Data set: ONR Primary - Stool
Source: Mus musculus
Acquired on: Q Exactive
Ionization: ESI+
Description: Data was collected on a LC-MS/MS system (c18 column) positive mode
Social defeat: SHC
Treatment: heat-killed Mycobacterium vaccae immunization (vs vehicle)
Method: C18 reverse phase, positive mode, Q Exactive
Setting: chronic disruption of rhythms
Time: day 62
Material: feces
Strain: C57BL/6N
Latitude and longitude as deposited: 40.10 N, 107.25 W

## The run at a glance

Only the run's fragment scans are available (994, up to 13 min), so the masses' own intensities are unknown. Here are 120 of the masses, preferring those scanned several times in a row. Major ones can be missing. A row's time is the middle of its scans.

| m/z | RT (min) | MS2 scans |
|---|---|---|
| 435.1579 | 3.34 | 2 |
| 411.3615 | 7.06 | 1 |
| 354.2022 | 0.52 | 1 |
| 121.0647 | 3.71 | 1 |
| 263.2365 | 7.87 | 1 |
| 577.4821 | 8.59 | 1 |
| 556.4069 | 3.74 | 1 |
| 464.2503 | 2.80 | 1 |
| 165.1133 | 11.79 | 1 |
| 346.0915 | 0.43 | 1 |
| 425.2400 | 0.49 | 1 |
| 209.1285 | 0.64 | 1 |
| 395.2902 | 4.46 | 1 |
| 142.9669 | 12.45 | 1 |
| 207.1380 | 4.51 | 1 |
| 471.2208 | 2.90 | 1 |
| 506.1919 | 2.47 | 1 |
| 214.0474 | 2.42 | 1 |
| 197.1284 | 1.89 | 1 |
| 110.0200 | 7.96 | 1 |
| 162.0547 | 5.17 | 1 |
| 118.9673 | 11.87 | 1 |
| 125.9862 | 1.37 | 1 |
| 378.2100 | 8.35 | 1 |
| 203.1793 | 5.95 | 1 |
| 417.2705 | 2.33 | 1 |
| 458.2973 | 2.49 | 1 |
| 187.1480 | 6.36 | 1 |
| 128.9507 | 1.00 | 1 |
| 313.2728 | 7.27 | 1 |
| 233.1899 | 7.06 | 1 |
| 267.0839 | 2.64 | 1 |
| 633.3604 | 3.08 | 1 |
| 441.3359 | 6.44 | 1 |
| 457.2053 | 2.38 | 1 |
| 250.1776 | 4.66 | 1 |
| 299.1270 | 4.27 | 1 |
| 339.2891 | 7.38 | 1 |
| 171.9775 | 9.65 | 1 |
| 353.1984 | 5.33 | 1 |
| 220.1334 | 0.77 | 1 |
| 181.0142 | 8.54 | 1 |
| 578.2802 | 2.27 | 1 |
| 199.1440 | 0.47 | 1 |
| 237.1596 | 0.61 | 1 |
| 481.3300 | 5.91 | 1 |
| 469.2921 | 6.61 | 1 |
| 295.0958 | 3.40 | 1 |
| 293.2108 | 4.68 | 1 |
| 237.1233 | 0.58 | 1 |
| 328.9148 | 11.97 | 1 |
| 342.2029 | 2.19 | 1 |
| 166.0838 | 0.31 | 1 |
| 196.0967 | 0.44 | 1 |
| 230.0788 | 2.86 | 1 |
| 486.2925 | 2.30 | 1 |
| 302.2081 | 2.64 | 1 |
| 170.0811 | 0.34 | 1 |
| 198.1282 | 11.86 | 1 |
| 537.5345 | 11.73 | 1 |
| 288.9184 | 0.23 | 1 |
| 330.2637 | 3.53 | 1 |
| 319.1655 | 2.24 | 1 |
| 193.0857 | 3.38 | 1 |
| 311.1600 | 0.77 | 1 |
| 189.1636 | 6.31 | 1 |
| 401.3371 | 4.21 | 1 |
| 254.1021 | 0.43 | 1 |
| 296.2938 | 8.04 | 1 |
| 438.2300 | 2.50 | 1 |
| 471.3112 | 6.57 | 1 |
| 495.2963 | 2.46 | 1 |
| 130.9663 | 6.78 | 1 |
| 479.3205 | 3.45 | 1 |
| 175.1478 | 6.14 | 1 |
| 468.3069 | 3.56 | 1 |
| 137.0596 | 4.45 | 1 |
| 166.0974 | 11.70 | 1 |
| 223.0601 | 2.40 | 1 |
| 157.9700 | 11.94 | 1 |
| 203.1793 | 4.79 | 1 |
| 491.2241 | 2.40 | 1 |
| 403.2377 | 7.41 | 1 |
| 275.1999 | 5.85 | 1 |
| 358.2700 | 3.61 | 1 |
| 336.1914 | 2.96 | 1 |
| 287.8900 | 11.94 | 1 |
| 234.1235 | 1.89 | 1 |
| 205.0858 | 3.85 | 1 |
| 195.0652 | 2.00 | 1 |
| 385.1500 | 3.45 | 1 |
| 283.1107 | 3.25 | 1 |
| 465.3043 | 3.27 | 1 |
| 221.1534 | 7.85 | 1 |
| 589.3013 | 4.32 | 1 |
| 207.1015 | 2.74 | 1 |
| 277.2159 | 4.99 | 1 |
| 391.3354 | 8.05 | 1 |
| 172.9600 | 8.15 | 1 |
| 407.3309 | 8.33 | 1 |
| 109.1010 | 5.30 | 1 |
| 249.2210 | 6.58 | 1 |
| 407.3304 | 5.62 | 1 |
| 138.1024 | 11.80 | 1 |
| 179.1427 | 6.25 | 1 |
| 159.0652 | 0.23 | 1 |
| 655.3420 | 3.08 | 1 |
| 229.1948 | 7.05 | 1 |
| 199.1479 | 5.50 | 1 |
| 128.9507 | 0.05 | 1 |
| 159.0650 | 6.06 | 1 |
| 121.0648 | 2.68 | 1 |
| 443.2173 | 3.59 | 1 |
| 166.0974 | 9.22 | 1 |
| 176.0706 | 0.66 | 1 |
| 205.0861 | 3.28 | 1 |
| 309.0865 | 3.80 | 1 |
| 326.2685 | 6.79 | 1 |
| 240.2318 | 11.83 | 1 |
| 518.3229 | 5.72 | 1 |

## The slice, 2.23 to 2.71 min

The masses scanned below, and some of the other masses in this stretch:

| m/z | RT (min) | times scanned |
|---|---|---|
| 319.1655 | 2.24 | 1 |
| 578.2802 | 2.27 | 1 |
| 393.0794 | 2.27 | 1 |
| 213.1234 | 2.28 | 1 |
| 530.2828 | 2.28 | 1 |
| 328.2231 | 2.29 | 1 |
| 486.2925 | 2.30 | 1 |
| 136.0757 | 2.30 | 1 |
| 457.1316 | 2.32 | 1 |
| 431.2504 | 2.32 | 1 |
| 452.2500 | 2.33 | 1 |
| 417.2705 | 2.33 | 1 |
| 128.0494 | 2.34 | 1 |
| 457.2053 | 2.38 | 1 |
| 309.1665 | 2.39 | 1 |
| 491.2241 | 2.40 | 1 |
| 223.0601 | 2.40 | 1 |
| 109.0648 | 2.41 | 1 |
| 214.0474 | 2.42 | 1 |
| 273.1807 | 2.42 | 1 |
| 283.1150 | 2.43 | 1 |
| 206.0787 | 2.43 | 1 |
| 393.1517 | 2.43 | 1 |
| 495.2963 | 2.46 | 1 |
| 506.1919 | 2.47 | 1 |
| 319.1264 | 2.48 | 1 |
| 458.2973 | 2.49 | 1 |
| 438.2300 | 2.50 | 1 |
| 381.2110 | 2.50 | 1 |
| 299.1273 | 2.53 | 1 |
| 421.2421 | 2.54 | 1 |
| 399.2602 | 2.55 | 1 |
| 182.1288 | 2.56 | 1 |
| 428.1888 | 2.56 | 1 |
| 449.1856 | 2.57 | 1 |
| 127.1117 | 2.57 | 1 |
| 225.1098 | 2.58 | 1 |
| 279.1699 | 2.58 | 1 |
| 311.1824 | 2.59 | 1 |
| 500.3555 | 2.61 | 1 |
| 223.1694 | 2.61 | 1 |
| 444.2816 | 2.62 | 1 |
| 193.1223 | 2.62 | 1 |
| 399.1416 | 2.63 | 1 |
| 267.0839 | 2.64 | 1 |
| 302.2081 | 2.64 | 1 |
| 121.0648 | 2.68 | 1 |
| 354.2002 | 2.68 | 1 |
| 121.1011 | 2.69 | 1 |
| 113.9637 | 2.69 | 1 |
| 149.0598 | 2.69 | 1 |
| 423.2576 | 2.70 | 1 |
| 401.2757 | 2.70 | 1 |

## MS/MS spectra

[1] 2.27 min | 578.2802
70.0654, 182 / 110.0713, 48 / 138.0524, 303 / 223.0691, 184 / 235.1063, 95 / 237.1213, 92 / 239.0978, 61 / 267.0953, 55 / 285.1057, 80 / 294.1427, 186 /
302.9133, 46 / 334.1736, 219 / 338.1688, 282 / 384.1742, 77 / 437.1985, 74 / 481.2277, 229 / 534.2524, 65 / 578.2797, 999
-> Likely formula C25H41N5O9 ([M+Na]+, ion C25H41N5NaO9+).
Assigned peaks: 70.0654 C4H8N+; 110.0713 C5H8N3+; 138.0524 C5H9NNaO2+; 223.0691 C8H12N2NaO4+; 237.1213 C10H18N2NaO3+; 239.0978 C6H15N4O6+; 267.0953 C10H16N2NaO5+; 285.1057 C10H18N2NaO6+; 294.1427 C12H21N3NaO4+; 338.1688 C14H25N3NaO5+; 534.2524 C23H37N5NaO8+ (loss of C2H4O); 578.2797 precursor

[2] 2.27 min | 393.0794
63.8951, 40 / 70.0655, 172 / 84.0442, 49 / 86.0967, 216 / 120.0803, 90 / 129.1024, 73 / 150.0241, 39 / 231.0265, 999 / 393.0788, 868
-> Losses from the precursor: C6H10O5 to 231.0265. Small ions: 129.1024 C6H13N2O+, 120.0803 C8H10N+, 86.0967 C5H12N+, 70.0655 C4H8N+. Commonly read as 86.0967 (leucine or isoleucine immonium), 70.0655 (proline immonium), though other structures fit. Ranked ion formulas (unconfirmed): C15H17N6O3S2+, score 0.10; C23H13N4OS+, score 0.08.

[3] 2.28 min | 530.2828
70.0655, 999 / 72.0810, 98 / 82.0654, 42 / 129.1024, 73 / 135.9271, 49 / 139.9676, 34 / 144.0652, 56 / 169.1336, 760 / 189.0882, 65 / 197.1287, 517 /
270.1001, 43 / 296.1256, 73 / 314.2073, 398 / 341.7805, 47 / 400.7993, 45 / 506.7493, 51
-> Likely formula C23H39N5O9 ([M+H]+, ion C23H40N5O9+).
Assigned peaks: 70.0655 C4H8N+; 72.0810 C4H10N+; 82.0654 C5H8N+; 129.1024 C6H13N2O+; 144.0652 C6H10NO3+; 169.1336 C9H17N2O+; 197.1287 C10H17N2O2+; 314.2073 C15H28N3O4+

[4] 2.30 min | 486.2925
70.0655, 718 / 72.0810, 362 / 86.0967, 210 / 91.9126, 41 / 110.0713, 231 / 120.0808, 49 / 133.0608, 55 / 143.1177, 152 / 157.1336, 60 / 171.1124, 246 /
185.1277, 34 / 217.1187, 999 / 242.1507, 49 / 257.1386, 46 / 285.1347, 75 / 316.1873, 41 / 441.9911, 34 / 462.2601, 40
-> Likely formula C22H39N5O7 ([M+H]+, ion C22H40N5O7+).
Assigned peaks: 70.0655 C4H8N+; 72.0810 C4H10N+; 86.0967 C5H12N+; 110.0713 C5H8N3+; 120.0808 C8H10N+; 133.0608 C4H9N2O3+; 143.1177 C7H15N2O+; 157.1336 C8H17N2O+; 171.1124 C8H15N2O2+; 217.1187 C9H17N2O4+; 242.1507 C11H20N3O3+; 316.1873 C14H26N3O5+ (loss of C8H14N2O2)

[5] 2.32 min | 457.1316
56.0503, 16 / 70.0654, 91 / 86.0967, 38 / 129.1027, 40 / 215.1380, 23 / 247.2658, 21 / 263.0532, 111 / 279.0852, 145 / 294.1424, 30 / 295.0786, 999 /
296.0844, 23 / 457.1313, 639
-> Likely formula C18H26O12 ([M+Na]+, ion C18H26NaO12+).
Assigned peaks: 263.0532 C11H12NaO6+ (loss of C7H14O6); 279.0852 C14H15O6+; 295.0786 C12H16NaO7+ (loss of C6H10O5); 457.1313 precursor
Possible structures for C18H26O12 [M+Na]+ (probability): COC(=O)CC1C(C(=O)OC)=COC(OC2OC(CO)C(O)C(O)C2O)C1=CCO, p=0.40; other, p=0.60

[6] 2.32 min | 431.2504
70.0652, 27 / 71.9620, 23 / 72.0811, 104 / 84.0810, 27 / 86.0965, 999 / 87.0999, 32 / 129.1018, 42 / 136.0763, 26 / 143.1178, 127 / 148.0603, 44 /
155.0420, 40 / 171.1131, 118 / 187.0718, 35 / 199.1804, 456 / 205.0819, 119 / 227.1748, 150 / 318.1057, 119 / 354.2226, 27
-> Likely formula C19H34N4O7 ([M+H]+, ion C19H35N4O7+).
Assigned peaks: 72.0811 C4H10N+; 86.0965 C5H12N+; 129.1018 C6H13N2O+; 143.1178 C7H15N2O+; 148.0603 C5H10NO4+; 171.1131 C8H15N2O2+; 199.1804 C11H23N2O+; 205.0819 C7H13N2O5+; 227.1748 C12H23N2O2+

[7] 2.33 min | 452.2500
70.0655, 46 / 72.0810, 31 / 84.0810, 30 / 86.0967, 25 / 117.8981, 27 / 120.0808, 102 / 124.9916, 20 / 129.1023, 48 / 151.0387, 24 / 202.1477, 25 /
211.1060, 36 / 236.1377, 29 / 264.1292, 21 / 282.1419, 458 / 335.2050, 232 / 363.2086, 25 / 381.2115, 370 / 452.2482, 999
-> Likely formula C19H35N5O6 ([M+Na]+, ion C19H35N5NaO6+).
Assigned peaks: 70.0655 C4H8N+; 72.0810 C4H10N+; 84.0810 C5H10N+; 86.0967 C5H12N+; 120.0808 C8H10N+; 129.1023 C6H13N2O+; 151.0387 C8H7O3+; 211.1060 C8H16N2NaO3+; 236.1377 C10H19N3NaO2+; 264.1292 C8H18N5O5+ (loss of C11H17NaO); 335.2050 C15H28N4NaO3+ (loss of C4H7NO3); 381.2115 C16H30N4NaO5+ (loss of C3H5NO); 452.2482 precursor

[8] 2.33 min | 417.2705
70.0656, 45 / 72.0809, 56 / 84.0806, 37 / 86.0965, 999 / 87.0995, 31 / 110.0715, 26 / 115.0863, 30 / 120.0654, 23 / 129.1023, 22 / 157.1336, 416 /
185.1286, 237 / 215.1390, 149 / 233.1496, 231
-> Likely formula C19H36N4O6 ([M+H]+, ion C19H37N4O6+). Likely class: Polypeptides.
Assigned peaks: 70.0656 C4H8N+; 72.0809 C4H10N+; 86.0965 C5H12N+; 157.1336 C8H17N2O+; 185.1286 C9H17N2O2+; 215.1390 C10H19N2O3+; 233.1496 C10H21N2O4+ (loss of C9H16N2O2)

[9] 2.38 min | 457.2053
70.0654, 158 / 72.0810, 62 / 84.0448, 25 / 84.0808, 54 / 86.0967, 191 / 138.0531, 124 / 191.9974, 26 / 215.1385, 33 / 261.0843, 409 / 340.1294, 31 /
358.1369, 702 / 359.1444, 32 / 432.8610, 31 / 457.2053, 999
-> Likely formula C21H30N4O6 ([M+Na]+, ion C21H30N4NaO6+).
Assigned peaks: 70.0654 C4H8N+; 72.0810 C4H10N+; 84.0808 C5H10N+; 86.0967 C5H12N+; 138.0531 C5H9NNaO2+; 215.1385 C10H19N2O3+; 261.0843 C11H14N2NaO4+ (loss of C10H16N2O2); 340.1294 C18H18N3O4+; 358.1369 C16H21N3NaO5+ (loss of C5H9NO); 457.2053 precursor

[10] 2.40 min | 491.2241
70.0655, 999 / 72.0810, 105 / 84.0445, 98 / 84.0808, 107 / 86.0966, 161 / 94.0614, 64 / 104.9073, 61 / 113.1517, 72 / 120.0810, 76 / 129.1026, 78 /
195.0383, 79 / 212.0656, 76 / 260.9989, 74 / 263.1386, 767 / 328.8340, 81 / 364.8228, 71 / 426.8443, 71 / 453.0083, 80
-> Likely formula C22H30N6O7 ([M+H]+, ion C22H31N6O7+).
Assigned peaks: 70.0655 C4H8N+; 72.0810 C4H10N+; 84.0445 C4H6NO+; 84.0808 C5H10N+; 86.0966 C5H12N+; 120.0810 C8H10N+; 129.1026 C6H13N2O+; 263.1386 C14H19N2O3+
Possible structures for C22H30N6O7 [M+H]+ (probability): NC(=O)CC(N)C(=O)NC(CC(N)=O)C(=O)N1CCCC1C(=O)NC(Cc1ccccc1)C(=O)O (in silico), p=0.21; other, p=0.79

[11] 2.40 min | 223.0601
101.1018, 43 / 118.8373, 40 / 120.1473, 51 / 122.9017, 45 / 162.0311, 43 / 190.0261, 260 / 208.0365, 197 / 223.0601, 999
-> Ion formula C11H11O5+; adduct and structure open.
Assigned peaks: 162.0311 C9H6O3+•; 190.0261 C10H6O4+•; 208.0365 C10H8O5+•; 223.0601 precursor
Possible structures for C11H10O5 [M+H]+ (probability): Fraxidin, COc1cc2ccc(=O)oc2c(O)c1OC, p=0.10; Leptodactylone, COc1cc(OC)c2ccc(=O)oc2c1O, p=0.06; Arteminin, COc1cc(OC)c2oc(=O)ccc2c1O, p=0.05; COc1cc2oc(=O)ccc2c(O)c1OC, p=0.04; other, p=0.75

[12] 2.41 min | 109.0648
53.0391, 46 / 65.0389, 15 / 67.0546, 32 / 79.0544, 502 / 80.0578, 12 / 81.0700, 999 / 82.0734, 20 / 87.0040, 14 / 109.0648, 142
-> Ion formula C7H9O+; adduct and structure open.
Assigned peaks: 53.0391 C4H5+ (loss of C3H4O); 79.0544 C6H7+ (loss of CH2O); 81.0700 C6H9+ (loss of CO); 109.0648 precursor

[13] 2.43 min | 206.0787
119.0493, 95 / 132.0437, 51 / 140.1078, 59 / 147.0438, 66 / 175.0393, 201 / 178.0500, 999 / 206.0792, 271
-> Ion formula C9H13NNaO3+; adduct and structure open. This ion alone may not settle the call. Much of the strong signal is not assigned to this ion.

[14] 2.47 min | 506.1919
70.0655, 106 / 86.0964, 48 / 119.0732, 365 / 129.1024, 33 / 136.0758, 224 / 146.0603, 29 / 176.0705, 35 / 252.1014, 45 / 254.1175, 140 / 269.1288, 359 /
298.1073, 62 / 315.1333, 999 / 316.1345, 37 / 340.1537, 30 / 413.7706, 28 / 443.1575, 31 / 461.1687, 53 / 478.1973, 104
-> Likely formula C27H27N3O7 ([M+H]+, ion C27H28N3O7+).
Assigned peaks: 70.0655 C4H8N+; 86.0964 C5H12N+; 119.0732 C8H9N+•; 136.0758 C8H10NO+; 252.1014 C16H14NO2+; 254.1175 C16H16NO2+; 269.1288 C16H17N2O2+; 298.1073 C17H16NO4+; 315.1333 C17H19N2O4+ (loss of C10H9NO3); 461.1687 C26H25N2O6+ (loss of CH3NO); 478.1973 C26H28N3O6+ (loss of CO)

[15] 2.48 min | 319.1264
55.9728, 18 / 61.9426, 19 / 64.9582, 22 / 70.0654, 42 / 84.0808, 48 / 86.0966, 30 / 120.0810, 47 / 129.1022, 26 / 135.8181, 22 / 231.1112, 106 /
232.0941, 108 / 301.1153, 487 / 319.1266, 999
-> Likely formula C14H20N2O5 ([M+Na]+, ion C14H20N2NaO5+).
Assigned peaks: 70.0654 C4H8N+; 84.0808 C5H10N+; 86.0966 C5H12N+; 120.0810 C8H10N+ (loss of C6H10NNaO5); 129.1022 C6H13N2O+ (loss of C8H7NaO4); 231.1112 C11H16N2NaO2+ (loss of C3H4O3); 232.0941 C11H15NNaO3+ (loss of C3H5NO2); 301.1153 C14H18N2NaO4+ (loss of H2O); 319.1266 precursor
Possible structures for C14H20N2O5 [M+Na]+ (probability): CC(=O)NC(CCCCn1c(C=O)ccc1CO)C(=O)O (in silico), p=0.20; CC=CC1CC(C(=O)O)N2C(=O)CC(O)C(NC(C)=O)C12, p=0.07; other, p=0.73

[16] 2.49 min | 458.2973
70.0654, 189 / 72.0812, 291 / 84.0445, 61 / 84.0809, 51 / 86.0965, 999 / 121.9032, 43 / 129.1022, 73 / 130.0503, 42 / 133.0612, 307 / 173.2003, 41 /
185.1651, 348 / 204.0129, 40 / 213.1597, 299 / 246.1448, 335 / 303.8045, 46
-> Likely formula C21H39N5O6 ([M+H]+, ion C21H40N5O6+).
Assigned peaks: 70.0654 C4H8N+; 72.0812 C4H10N+; 84.0445 C4H6NO+; 84.0809 C5H10N+; 86.0965 C5H12N+; 129.1022 C6H13N2O+; 130.0503 C5H8NO3+; 133.0612 C4H9N2O3+; 173.2003 C10H25N2+; 185.1651 C10H21N2O+; 213.1597 C11H21N2O2+; 246.1448 C10H20N3O4+

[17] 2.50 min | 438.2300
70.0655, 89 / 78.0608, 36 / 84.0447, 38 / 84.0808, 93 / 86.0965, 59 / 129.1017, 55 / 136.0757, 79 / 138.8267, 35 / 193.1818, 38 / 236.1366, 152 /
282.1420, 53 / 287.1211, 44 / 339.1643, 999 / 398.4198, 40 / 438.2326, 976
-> Likely formula C18H33N5O6 ([M+Na]+, ion C18H33N5NaO6+).
Assigned peaks: 70.0655 C4H8N+; 84.0808 C5H10N+; 86.0965 C5H12N+; 129.1017 C6H13N2O+; 136.0757 C8H10NO+; 236.1366 C10H19N3NaO2+; 287.1211 C10H20N2NaO6+ (loss of C8H13N3); 339.1643 C13H24N4NaO5+ (loss of C5H9NO); 438.2326 precursor

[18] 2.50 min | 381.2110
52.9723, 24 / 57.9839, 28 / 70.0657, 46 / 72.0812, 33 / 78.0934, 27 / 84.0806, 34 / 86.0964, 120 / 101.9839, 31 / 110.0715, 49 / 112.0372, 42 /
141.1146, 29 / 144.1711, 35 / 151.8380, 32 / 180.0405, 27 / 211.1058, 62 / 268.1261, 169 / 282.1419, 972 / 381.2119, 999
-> Likely formula C16H30N4O5 ([M+Na]+, ion C16H30N4NaO5+).
Assigned peaks: 70.0657 C4H8N+; 86.0964 C5H12N+; 110.0715 C5H8N3+; 112.0372 C3H7NNaO2+; 211.1058 C8H16N2NaO3+ (loss of C8H14N2O2); 268.1261 C10H19N3NaO4+ (loss of C6H11NO); 282.1419 C11H21N3NaO4+ (loss of C5H9NO); 381.2119 precursor

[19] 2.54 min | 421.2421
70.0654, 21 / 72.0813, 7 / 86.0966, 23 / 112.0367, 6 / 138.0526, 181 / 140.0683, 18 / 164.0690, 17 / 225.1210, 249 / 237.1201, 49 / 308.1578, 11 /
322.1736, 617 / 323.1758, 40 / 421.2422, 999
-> Likely formula C19H34N4O5 ([M+Na]+, ion C19H34N4NaO5+).
Assigned peaks: 138.0526 C5H9NNaO2+; 225.1210 C9H18N2NaO3+ (loss of C10H16N2O2); 322.1736 C14H25N3NaO4+ (loss of C5H9NO); 421.2422 precursor
Possible structures for C19H34N4O5 [M+Na]+ (probability): CCC(C)C(NC(=O)C(C)N)C(=O)N1CCCC1C(=O)NC(C(=O)O)C(C)C (in silico), p=0.06; CCC(C)C(N)C(=O)NC(C)C(=O)N1CCCC1C(=O)NC(C(=O)O)C(C)C (in silico), p=0.05; CC(C)CC(N)C(=O)NC(C)C(=O)N1CCCC1C(=O)NC(C(=O)O)C(C)C (in silico), p=0.03; other, p=0.86

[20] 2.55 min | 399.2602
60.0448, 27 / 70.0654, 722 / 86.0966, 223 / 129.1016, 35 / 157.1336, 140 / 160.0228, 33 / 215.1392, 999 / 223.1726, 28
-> Appears at about the same time as scan 19, and together they fit one molecule, C19H34N4O5, as [M+Na]+ there and [M+H]+ here. So this ion is probably C19H35N4O5+.
Assigned peaks: 70.0654 C4H8N+; 86.0966 C5H12N+; 157.1336 C8H17N2O+; 215.1392 C10H19N2O3+ (loss of C9H16N2O2)
Possible structures for C19H34N4O5 [M+H]+ (probability): CCC(C)C(NC(=O)C(C)N)C(=O)N1CCCC1C(=O)NC(C(=O)O)C(C)C (in silico), p=0.13; other, p=0.87

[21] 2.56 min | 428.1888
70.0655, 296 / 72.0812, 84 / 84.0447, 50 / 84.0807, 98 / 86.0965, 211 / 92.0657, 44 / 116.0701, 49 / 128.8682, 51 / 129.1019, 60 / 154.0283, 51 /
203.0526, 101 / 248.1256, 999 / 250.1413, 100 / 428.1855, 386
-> Likely formula C18H31NO9 ([M+Na]+, ion C18H31NNaO9+).
Assigned peaks: 70.0655 C4H8N+; 72.0812 C4H10N+; 84.0447 C4H6NO+; 84.0807 C5H10N+; 86.0965 C5H12N+; 116.0701 C5H10NO2+; 203.0526 C6H12NaO6+; 248.1256 C12H19NNaO3+ (loss of C6H12O6); 250.1413 C12H21NNaO3+ (loss of C6H10O6); 428.1855 precursor

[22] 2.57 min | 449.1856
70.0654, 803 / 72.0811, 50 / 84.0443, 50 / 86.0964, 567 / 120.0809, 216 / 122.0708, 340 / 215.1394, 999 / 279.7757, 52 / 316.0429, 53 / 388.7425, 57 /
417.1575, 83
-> Small ions: 122.0708 C6H8N3+, 120.0809 C8H10N+, 86.0964 C5H12N+, 72.0811 C4H10N+, 70.0654 C4H8N+. Commonly read as 120.0809 (phenylalanine immonium), 86.0964 (leucine or isoleucine immonium), 70.0654 (proline immonium), though other structures fit.

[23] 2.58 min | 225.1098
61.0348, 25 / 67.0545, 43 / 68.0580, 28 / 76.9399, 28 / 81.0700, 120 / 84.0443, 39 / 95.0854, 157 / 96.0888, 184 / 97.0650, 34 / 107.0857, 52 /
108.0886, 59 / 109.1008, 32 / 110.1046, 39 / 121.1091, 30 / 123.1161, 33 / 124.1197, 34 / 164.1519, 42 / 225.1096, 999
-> Tentative composition C10H18NaO4+.

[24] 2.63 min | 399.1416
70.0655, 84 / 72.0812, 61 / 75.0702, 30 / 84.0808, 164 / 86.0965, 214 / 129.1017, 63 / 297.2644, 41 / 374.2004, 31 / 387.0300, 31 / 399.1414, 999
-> Small ions: 86.0965 C5H12N+, 84.0808 C5H10N+, 72.0812 C4H10N+, 70.0655 C4H8N+. Commonly read as 86.0965 (leucine or isoleucine immonium), 84.0808 (lysine or pipecolate immonium), 70.0655 (proline immonium), though other structures fit.

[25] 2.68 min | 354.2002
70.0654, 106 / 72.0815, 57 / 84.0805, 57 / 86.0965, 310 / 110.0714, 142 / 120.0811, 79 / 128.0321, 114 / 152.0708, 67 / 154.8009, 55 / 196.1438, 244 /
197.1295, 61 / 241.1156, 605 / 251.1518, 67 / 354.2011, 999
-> Likely formula C15H29N3O5 ([M+Na]+, ion C15H29N3NaO5+).
Assigned peaks: 70.0654 C4H8N+; 72.0815 C4H10N+; 84.0805 C5H10N+; 86.0965 C5H12N+; 110.0714 C5H8N3+; 120.0811 C8H10N+; 128.0321 C3H7NNaO3+; 152.0708 C8H10NO2+; 196.1438 C10H18N3O+ (loss of C5H11NaO4); 241.1156 C9H18N2NaO4+ (loss of C6H11NO); 251.1518 C14H21NO3+•; 354.2011 precursor

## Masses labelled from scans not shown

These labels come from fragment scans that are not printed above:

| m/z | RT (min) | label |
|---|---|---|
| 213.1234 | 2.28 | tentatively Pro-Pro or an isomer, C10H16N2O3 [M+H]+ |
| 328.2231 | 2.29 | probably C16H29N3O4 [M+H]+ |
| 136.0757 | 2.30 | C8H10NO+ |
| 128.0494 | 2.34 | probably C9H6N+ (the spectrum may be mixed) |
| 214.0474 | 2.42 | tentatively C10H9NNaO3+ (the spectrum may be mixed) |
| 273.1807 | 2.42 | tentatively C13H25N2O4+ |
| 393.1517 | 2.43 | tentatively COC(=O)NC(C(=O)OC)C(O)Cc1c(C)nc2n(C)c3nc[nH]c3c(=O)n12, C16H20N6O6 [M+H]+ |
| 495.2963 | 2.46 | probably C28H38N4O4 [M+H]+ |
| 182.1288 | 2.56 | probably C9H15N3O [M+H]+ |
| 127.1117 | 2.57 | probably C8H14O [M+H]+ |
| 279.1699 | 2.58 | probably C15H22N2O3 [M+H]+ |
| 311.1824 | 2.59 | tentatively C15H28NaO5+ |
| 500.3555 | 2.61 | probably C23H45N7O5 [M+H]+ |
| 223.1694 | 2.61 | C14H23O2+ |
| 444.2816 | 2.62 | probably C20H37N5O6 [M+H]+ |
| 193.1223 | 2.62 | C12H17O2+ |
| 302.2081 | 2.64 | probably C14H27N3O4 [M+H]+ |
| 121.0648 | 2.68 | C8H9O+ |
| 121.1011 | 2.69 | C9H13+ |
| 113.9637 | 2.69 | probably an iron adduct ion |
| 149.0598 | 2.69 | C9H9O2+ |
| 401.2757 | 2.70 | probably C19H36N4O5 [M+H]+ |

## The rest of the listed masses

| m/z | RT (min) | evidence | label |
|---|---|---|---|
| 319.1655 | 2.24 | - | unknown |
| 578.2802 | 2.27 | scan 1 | probably C25H41N5O9 [M+Na]+ |
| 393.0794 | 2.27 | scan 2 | unknown |
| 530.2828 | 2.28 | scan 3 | probably C23H39N5O9 [M+H]+ |
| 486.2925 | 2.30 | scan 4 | probably C22H39N5O7 [M+H]+ |
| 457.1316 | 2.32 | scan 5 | probably C18H26O12 [M+Na]+ |
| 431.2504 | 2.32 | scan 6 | probably C19H34N4O7 [M+H]+ |
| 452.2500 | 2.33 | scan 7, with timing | probably C19H35N5O6 [M+Na]+, though it may just be [M+NH4]+ of the molecule that gives 457.2053 (C21H30N4O6) |
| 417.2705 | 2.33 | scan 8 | probably C19H36N4O6 [M+H]+ |
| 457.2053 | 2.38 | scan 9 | probably C21H30N4O6 [M+Na]+ |
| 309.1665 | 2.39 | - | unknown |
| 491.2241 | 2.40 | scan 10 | probably C22H30N6O7 [M+H]+ |
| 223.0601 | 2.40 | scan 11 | C11H11O5+ |
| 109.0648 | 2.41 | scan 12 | C7H9O+ |
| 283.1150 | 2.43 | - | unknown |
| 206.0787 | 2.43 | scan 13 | probably C9H13NNaO3+ (the spectrum may be mixed) |
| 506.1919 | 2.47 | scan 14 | probably C27H27N3O7 [M+H]+ |
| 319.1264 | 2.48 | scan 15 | probably C14H20N2O5 [M+Na]+ |
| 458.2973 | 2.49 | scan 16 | probably C21H39N5O6 [M+H]+ |
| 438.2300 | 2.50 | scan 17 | probably C18H33N5O6 [M+Na]+ |
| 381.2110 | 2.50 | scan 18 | probably C16H30N4O5 [M+Na]+ |
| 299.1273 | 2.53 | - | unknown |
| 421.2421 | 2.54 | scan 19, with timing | probably [M+Na]+ of the molecule that gives 399.2602 (C19H34N4O5) |
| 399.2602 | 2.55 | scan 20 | probably C19H34N4O5 [M+H]+ |
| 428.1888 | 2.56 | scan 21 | probably C18H31NO9 [M+Na]+ |
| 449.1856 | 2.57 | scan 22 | unknown |
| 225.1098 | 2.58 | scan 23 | tentatively C10H18NaO4+ |
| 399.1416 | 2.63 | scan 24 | unknown |
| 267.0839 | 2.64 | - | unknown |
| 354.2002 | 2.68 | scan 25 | probably C15H29N3O5 [M+Na]+ |
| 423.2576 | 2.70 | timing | probably [M+Na]+ of the molecule that gives 401.2757 (C19H36N4O5) |

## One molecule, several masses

- At 2.55 min, 2 masses probably come from one molecule, C19H34N4O5: 399.2602 [M+H]+ and 421.2421 [M+Na]+.
- At 2.70 min, 2 masses probably come from one molecule, C19H36N4O5: 401.2757 [M+H]+ and 423.2576 [M+Na]+.